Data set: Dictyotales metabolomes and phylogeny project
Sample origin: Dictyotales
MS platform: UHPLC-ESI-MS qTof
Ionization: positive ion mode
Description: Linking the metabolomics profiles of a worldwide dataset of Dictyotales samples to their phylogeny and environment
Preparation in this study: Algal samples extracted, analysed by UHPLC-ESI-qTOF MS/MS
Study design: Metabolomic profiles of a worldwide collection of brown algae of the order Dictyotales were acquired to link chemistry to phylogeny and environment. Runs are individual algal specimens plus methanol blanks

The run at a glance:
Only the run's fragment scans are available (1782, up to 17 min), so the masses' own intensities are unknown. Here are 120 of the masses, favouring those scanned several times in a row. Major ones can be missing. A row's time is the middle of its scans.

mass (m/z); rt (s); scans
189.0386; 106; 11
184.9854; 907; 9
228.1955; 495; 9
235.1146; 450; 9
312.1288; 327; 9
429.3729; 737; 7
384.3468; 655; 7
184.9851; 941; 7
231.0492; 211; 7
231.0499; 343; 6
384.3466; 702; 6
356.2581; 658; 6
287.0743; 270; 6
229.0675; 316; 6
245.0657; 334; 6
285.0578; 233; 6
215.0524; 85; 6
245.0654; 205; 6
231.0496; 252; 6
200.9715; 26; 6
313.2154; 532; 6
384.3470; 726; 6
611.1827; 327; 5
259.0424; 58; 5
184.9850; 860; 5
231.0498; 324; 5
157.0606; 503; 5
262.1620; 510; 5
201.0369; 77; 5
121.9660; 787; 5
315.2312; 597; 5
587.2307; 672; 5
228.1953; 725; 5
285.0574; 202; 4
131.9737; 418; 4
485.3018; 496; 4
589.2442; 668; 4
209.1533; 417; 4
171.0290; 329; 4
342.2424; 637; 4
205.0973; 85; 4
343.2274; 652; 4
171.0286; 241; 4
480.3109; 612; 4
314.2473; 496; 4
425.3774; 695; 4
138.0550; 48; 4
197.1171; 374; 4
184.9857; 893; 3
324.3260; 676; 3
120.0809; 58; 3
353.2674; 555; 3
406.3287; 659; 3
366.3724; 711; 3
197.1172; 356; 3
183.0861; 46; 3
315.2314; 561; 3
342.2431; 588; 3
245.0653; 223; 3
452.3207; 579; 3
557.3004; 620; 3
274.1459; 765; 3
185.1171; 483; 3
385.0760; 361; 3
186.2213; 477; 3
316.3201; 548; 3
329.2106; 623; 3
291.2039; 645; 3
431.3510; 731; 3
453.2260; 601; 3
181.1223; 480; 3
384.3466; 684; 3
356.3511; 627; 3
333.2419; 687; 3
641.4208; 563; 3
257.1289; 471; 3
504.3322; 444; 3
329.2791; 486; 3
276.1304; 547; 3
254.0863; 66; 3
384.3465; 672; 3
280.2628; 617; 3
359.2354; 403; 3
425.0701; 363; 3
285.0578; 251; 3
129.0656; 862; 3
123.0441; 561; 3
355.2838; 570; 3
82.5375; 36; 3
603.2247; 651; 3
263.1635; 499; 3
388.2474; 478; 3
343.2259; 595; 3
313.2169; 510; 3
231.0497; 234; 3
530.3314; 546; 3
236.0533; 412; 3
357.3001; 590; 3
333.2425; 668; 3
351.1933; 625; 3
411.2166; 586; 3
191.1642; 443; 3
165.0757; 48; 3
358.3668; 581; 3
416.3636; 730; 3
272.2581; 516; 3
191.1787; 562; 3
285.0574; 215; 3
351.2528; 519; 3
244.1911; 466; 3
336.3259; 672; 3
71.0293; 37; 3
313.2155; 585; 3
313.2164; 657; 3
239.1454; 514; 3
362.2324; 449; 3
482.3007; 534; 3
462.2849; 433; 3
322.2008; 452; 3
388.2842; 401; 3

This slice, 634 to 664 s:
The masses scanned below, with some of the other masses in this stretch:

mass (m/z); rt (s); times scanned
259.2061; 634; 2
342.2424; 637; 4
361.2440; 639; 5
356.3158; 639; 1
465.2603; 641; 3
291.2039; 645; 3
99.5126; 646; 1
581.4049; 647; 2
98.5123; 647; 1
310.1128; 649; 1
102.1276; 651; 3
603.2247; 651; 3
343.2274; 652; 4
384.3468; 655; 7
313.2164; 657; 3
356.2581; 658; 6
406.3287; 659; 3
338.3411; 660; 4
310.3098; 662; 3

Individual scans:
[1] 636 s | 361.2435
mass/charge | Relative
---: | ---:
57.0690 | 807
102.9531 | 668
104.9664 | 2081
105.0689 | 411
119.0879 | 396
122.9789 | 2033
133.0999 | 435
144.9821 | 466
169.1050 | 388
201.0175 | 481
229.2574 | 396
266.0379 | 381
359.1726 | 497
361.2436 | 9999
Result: By mass alone: 57.0690 C4H9+.

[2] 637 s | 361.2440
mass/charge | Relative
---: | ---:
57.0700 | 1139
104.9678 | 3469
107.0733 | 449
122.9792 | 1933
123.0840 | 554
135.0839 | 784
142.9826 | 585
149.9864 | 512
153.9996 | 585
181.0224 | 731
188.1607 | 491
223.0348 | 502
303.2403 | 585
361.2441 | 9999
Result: By mass alone: 57.0700 C4H9+.

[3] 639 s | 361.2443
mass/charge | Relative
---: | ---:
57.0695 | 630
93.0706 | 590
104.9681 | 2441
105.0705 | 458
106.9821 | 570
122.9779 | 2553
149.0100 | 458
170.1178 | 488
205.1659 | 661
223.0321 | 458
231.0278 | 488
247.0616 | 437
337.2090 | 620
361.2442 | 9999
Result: By mass alone: 170.1178 C9H16NO2+, 105.0705 C8H9+, 93.0706 C7H9+, 57.0695 C4H9+.

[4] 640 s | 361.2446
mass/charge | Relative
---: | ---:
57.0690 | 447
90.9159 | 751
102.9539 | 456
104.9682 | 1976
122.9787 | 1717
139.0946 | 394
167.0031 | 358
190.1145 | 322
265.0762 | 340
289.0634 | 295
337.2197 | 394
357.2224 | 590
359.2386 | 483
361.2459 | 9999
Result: By mass alone: 57.0690 C4H9+.

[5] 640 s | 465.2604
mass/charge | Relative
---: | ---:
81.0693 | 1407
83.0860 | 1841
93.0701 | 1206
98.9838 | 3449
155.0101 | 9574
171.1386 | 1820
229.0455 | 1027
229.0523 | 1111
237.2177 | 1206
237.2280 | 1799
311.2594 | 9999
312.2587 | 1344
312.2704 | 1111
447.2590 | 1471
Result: Ion formula probably C22H42O8P+. (p = 0.81). Class: Glycerophospholipids.
Peak assignments: 81.0693 C6H9+ | 83.0860 C6H11+ | 93.0701 C7H9+ | 98.9838 H4O4P+ | 155.0101 C3H8O5P+ | 171.1386 C10H19O2+ | 311.2594 C19H35O3+ (loss of C3H7O5P)

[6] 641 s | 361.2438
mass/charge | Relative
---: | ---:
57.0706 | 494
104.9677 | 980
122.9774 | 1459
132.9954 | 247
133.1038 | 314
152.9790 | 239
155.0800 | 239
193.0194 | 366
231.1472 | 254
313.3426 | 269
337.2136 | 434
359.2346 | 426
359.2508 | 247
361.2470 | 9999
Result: By mass alone: 57.0706 C4H9+.

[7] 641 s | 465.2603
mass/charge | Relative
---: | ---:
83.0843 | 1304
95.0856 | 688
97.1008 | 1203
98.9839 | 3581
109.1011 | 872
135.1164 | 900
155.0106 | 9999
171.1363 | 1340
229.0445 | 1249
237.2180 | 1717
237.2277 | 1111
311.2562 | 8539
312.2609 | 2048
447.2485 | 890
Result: Ion formula probably C22H42O8P+. (p = 0.79). Class: Glycerophospholipids. A better scan would help confirm this.
Peak assignments: 95.0856 C7H11+ | 97.1008 C7H13+ | 98.9839 H4O4P+ | 109.1011 C8H13+ | 135.1164 C10H15+ | 155.0106 C3H8O5P+ | 311.2562 C19H35O3+ (loss of C3H7O5P) | 447.2485 C22H40O7P+ (loss of H2O)

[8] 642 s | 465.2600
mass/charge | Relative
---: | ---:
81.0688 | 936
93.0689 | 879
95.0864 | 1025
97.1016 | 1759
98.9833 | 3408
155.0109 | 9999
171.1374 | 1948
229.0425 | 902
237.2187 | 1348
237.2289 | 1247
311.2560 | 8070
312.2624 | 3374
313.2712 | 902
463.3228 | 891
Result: Ion formula probably C22H42O8P+. (p = 0.79). Class: Glycerophospholipids. A better scan would help confirm this.
Peak assignments: 93.0689 C7H9+ | 95.0864 C7H11+ | 97.1016 C7H13+ | 98.9833 H4O4P+ | 155.0109 C3H8O5P+ | 171.1374 C10H19O2+

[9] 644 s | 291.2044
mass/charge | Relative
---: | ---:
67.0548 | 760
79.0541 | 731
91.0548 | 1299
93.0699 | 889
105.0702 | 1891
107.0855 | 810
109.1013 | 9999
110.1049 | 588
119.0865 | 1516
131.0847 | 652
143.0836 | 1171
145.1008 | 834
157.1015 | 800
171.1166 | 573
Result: By mass alone: 145.1008 C11H13+, 131.0847 C10H11+, 109.1013 C8H13+, 107.0855 C8H11+, 93.0699 C7H9+, 91.0548 C7H7+, 79.0541 C6H7+, 67.0548 C5H7+.

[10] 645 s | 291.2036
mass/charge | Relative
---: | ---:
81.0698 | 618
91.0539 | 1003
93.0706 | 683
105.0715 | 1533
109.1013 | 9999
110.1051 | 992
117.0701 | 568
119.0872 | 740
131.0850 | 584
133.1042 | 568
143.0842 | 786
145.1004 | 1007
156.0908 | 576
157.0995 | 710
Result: By mass alone: 109.1013 C8H13+, 93.0706 C7H9+, 91.0539 C7H7+, 81.0698 C6H9+.

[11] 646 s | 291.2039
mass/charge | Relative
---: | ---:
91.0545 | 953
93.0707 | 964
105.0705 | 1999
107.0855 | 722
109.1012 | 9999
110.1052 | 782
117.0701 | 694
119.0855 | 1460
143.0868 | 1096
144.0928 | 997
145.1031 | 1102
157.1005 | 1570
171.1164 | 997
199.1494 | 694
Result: By mass alone: 109.1012 C8H13+, 107.0855 C8H11+, 93.0707 C7H9+, 91.0545 C7H7+.

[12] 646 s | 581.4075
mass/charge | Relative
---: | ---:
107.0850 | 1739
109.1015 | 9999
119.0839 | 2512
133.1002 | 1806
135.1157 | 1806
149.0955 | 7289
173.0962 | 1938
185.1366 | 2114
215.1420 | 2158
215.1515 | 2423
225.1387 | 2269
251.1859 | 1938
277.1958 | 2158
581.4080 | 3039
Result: By mass alone: 109.1015 C8H13+, 107.0850 C8H11+.

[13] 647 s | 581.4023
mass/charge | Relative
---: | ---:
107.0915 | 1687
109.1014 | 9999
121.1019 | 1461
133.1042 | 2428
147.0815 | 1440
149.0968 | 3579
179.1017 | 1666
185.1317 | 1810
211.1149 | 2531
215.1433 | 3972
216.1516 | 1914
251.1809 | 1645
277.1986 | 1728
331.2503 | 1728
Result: By mass alone: 149.0968 C10H13O+, 121.1019 C9H13+, 109.1014 C8H13+.

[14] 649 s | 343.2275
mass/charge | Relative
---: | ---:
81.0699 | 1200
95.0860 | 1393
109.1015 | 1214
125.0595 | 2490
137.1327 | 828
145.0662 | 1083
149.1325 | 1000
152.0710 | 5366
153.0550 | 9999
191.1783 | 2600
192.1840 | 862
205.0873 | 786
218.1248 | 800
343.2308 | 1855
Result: Likely formula C22H30O3 ([M+H]+, ion C22H31O3+). (p = 0.85).
Peak assignments: 81.0699 C6H9+ | 95.0860 C7H11+ | 109.1015 C8H13+ | 125.0595 C7H9O2+ | 137.1327 C10H17+ | 149.1325 C11H17+ (loss of C11H14O3) | 153.0550 C8H9O3+ (loss of C14H22) | 191.1783 C14H23+ (loss of C8H8O3)

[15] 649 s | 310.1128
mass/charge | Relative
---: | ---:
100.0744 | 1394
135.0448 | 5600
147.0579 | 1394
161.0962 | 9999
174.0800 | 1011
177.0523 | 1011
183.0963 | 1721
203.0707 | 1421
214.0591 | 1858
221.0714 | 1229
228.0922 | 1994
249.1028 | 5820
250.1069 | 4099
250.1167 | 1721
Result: Unassigned.

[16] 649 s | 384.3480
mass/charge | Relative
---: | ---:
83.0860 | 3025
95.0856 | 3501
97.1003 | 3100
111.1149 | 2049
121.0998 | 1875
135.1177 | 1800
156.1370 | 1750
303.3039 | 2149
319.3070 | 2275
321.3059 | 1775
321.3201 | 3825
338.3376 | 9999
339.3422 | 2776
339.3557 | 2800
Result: Ion formula probably C23H46NO3+.

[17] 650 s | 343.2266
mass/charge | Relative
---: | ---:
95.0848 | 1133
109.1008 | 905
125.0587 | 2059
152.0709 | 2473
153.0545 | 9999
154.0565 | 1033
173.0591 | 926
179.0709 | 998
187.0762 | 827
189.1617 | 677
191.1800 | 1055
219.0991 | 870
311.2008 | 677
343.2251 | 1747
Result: Likely formula C22H30O3 ([M+H]+, ion C22H31O3+). (p = 0.84).
Peak assignments: 95.0848 C7H11+ | 109.1008 C8H13+ | 125.0587 C7H9O2+ | 153.0545 C8H9O3+ (loss of C14H22) | 173.0591 C11H9O2+ (loss of C11H22O) | 179.0709 C10H11O3+ (loss of C12H20) | 187.0762 C12H11O2+ (loss of C10H20O) | 191.1800 C14H23+ (loss of C8H8O3) | 311.2008 C21H27O2+ (loss of CH4O) | 343.2251 C22H31O3+ precursor

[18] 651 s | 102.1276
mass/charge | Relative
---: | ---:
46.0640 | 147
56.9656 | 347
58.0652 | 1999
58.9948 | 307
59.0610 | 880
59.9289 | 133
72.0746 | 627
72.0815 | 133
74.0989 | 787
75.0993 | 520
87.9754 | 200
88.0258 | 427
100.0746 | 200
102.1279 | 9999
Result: The ion is C6H16N+. A better scan would help confirm this.

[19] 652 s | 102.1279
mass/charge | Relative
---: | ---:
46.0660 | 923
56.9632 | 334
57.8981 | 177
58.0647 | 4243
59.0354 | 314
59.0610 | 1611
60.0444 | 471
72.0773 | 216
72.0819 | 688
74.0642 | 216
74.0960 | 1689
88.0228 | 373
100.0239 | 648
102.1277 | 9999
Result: Tentatively Triethylamine, CCN(CC)CC (C6H15N, [M+H]+). (p = 0.63). Class: Organonitrogen compounds. A better scan would help confirm this.
Peak assignments: 46.0660 C2H8N+ (loss of C4H8) | 58.0647 C3H8N+ (loss of C3H8) | 74.0960 C4H12N+ (loss of C2H4) | 102.1277 C6H16N+ precursor
Possible structures for C6H15N [M+H]+ (probability): 0.63 Triethylamine, CCN(CC)CC | 0.37 not listed

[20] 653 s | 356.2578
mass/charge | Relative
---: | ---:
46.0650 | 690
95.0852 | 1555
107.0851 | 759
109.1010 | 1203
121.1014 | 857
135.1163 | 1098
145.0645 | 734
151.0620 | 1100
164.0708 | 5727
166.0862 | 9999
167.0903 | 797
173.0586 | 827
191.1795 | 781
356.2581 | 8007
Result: Likely formula C23H33NO2 ([M+H]+, ion C23H34NO2+). (p = 0.96). Class: Prenol lipids.
Peak assignments: 46.0650 C2H8N+ | 95.0852 C7H11+ | 107.0851 C8H11+ | 109.1010 C8H13+ | 121.1014 C9H13+ | 135.1163 C10H15+ | 145.0645 C10H9O+ | 151.0620 C8H9NO2+• | 164.0708 C9H10NO2+ (loss of C14H24) | 166.0862 C9H12NO2+ (loss of C14H22) | 191.1795 C14H23+ (loss of C9H11NO2) | 356.2581 C23H34NO2+ precursor

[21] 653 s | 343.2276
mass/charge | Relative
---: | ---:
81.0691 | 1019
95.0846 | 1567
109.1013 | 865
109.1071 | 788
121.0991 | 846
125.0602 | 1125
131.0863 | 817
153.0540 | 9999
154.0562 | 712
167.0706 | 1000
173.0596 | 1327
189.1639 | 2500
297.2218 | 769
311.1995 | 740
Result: Ion formula probably C22H31O3+. (p = 0.63).
Peak assignments: 81.0691 C6H9+ | 95.0846 C7H11+ | 109.1013 C8H13+ | 125.0602 C7H9O2+ | 131.0863 C10H11+ | 153.0540 C8H9O3+ (loss of C14H22) | 167.0706 C9H11O3+ (loss of C13H20) | 173.0596 C11H9O2+ (loss of C11H22O) | 189.1639 C14H21+ (loss of C8H10O3) | 297.2218 C21H29O+ (loss of CH2O2) | 311.1995 C21H27O2+ (loss of CH4O)

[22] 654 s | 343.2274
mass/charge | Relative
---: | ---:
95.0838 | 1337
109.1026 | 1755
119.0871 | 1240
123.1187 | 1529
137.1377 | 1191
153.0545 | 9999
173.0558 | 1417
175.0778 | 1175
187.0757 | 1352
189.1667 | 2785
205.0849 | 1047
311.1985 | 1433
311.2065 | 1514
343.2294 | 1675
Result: Ion formula probably C22H31O3+.

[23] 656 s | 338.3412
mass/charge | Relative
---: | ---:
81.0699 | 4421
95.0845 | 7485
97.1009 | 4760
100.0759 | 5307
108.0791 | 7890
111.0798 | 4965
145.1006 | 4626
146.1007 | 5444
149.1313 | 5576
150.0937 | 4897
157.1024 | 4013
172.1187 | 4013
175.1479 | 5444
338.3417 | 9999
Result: The ion is C22H44NO+. A better scan would help confirm this.

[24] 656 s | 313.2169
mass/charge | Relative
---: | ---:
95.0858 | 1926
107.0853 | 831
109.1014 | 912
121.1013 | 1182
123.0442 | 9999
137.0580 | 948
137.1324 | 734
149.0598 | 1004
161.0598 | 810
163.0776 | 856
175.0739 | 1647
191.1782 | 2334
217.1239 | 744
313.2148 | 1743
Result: By mass alone: 137.1324 C10H17+, 123.0442 C7H7O2+, 121.1013 C9H13+, 109.1014 C8H13+, 107.0853 C8H11+, 95.0858 C7H11+. Candidate ion formulas, none certain: C21H29O2+ 0.10.

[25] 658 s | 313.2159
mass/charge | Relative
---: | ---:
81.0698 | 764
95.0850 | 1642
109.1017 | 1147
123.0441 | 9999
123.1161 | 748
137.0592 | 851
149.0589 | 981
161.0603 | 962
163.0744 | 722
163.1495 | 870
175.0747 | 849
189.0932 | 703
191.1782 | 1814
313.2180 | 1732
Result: Candidate ion formulas, none certain: C21H29O2+ 0.92. If C21H29O2+: assigned product ions: 175.0747 C11H11O2+, 163.0744 C10H11O2+, 161.0603 C10H9O2+, 149.0589 C9H9O2+, 137.0592 C8H9O2+, 123.1161 C9H15+, 123.0441 C7H7O2+, 109.1017 C8H13+, 95.0850 C7H11+, 81.0698 C6H9+.

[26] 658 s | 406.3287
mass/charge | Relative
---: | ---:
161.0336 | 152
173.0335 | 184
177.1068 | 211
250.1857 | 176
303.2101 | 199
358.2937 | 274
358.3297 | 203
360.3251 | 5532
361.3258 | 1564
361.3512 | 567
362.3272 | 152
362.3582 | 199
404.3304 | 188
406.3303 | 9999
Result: The ion is C25H44NO3+. A better scan would help confirm this. (p = 0.95).
Peak assignments: 360.3251 C24H42NO+ (loss of CH2O2) | 406.3303 C25H44NO3+ precursor
Possible structures for C25H43NO3 [M+H]+ (probability): 0.09 Minaxolone, CCOC1CC2(C)C(CCC3C4CCC(C(C)=O)C4(C)CC(N(C)C)C32)CC1O | 0.09 2-amino-3-(4-hexadecoxyphenyl)propanoic acid, CCCCCCCCCCCCCCCCOc1ccc(CC(N)C(=O)O)cc1 | 0.03 2-(hexadecylamino)-3-(4-hydroxyphenyl)propanoic acid, CCCCCCCCCCCCCCCCNC(Cc1ccc(O)cc1)C(=O)O | 0.79 not listed

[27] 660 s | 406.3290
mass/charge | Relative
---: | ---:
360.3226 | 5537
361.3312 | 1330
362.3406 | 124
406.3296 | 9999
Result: The ion is C25H44NO3+. A better scan would help confirm this.

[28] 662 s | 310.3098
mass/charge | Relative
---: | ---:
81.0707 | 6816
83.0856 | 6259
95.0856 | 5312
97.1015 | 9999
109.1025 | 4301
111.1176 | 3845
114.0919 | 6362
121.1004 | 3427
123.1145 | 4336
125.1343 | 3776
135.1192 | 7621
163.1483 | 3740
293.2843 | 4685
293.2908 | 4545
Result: Losses from the precursor: NH3 to 293.2843. By mass alone: 114.0919 C6H12NO+, 111.1176 C8H15+, 97.1015 C7H13+, 95.0856 C7H11+, 83.0856 C6H11+, 81.0707 C6H9+.

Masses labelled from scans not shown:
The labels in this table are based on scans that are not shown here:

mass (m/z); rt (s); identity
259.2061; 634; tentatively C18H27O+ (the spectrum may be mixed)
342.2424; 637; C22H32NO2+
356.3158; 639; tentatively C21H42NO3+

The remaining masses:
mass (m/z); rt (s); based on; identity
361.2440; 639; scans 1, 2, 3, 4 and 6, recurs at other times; not assigned (perhaps background, or a peak's tail)
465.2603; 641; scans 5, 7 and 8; tentatively C22H42O8P+
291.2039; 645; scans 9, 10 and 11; not assigned
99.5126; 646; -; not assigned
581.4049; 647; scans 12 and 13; not assigned
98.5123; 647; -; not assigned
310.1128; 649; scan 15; not assigned
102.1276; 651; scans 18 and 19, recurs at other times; tentatively Triethylamine, C6H15N [M+H]+, usually a lab contaminant (perhaps background, or a peak's tail)
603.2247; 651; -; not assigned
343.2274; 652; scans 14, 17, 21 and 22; probably C22H30O3 [M+H]+
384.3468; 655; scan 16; tentatively C23H46NO3+
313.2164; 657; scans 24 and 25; not assigned
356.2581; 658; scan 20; probably C23H33NO2 [M+H]+
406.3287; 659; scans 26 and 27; probably C25H44NO3+
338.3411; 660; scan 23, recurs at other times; probably C22H44NO+ (perhaps background, or a peak's tail)
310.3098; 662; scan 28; not assigned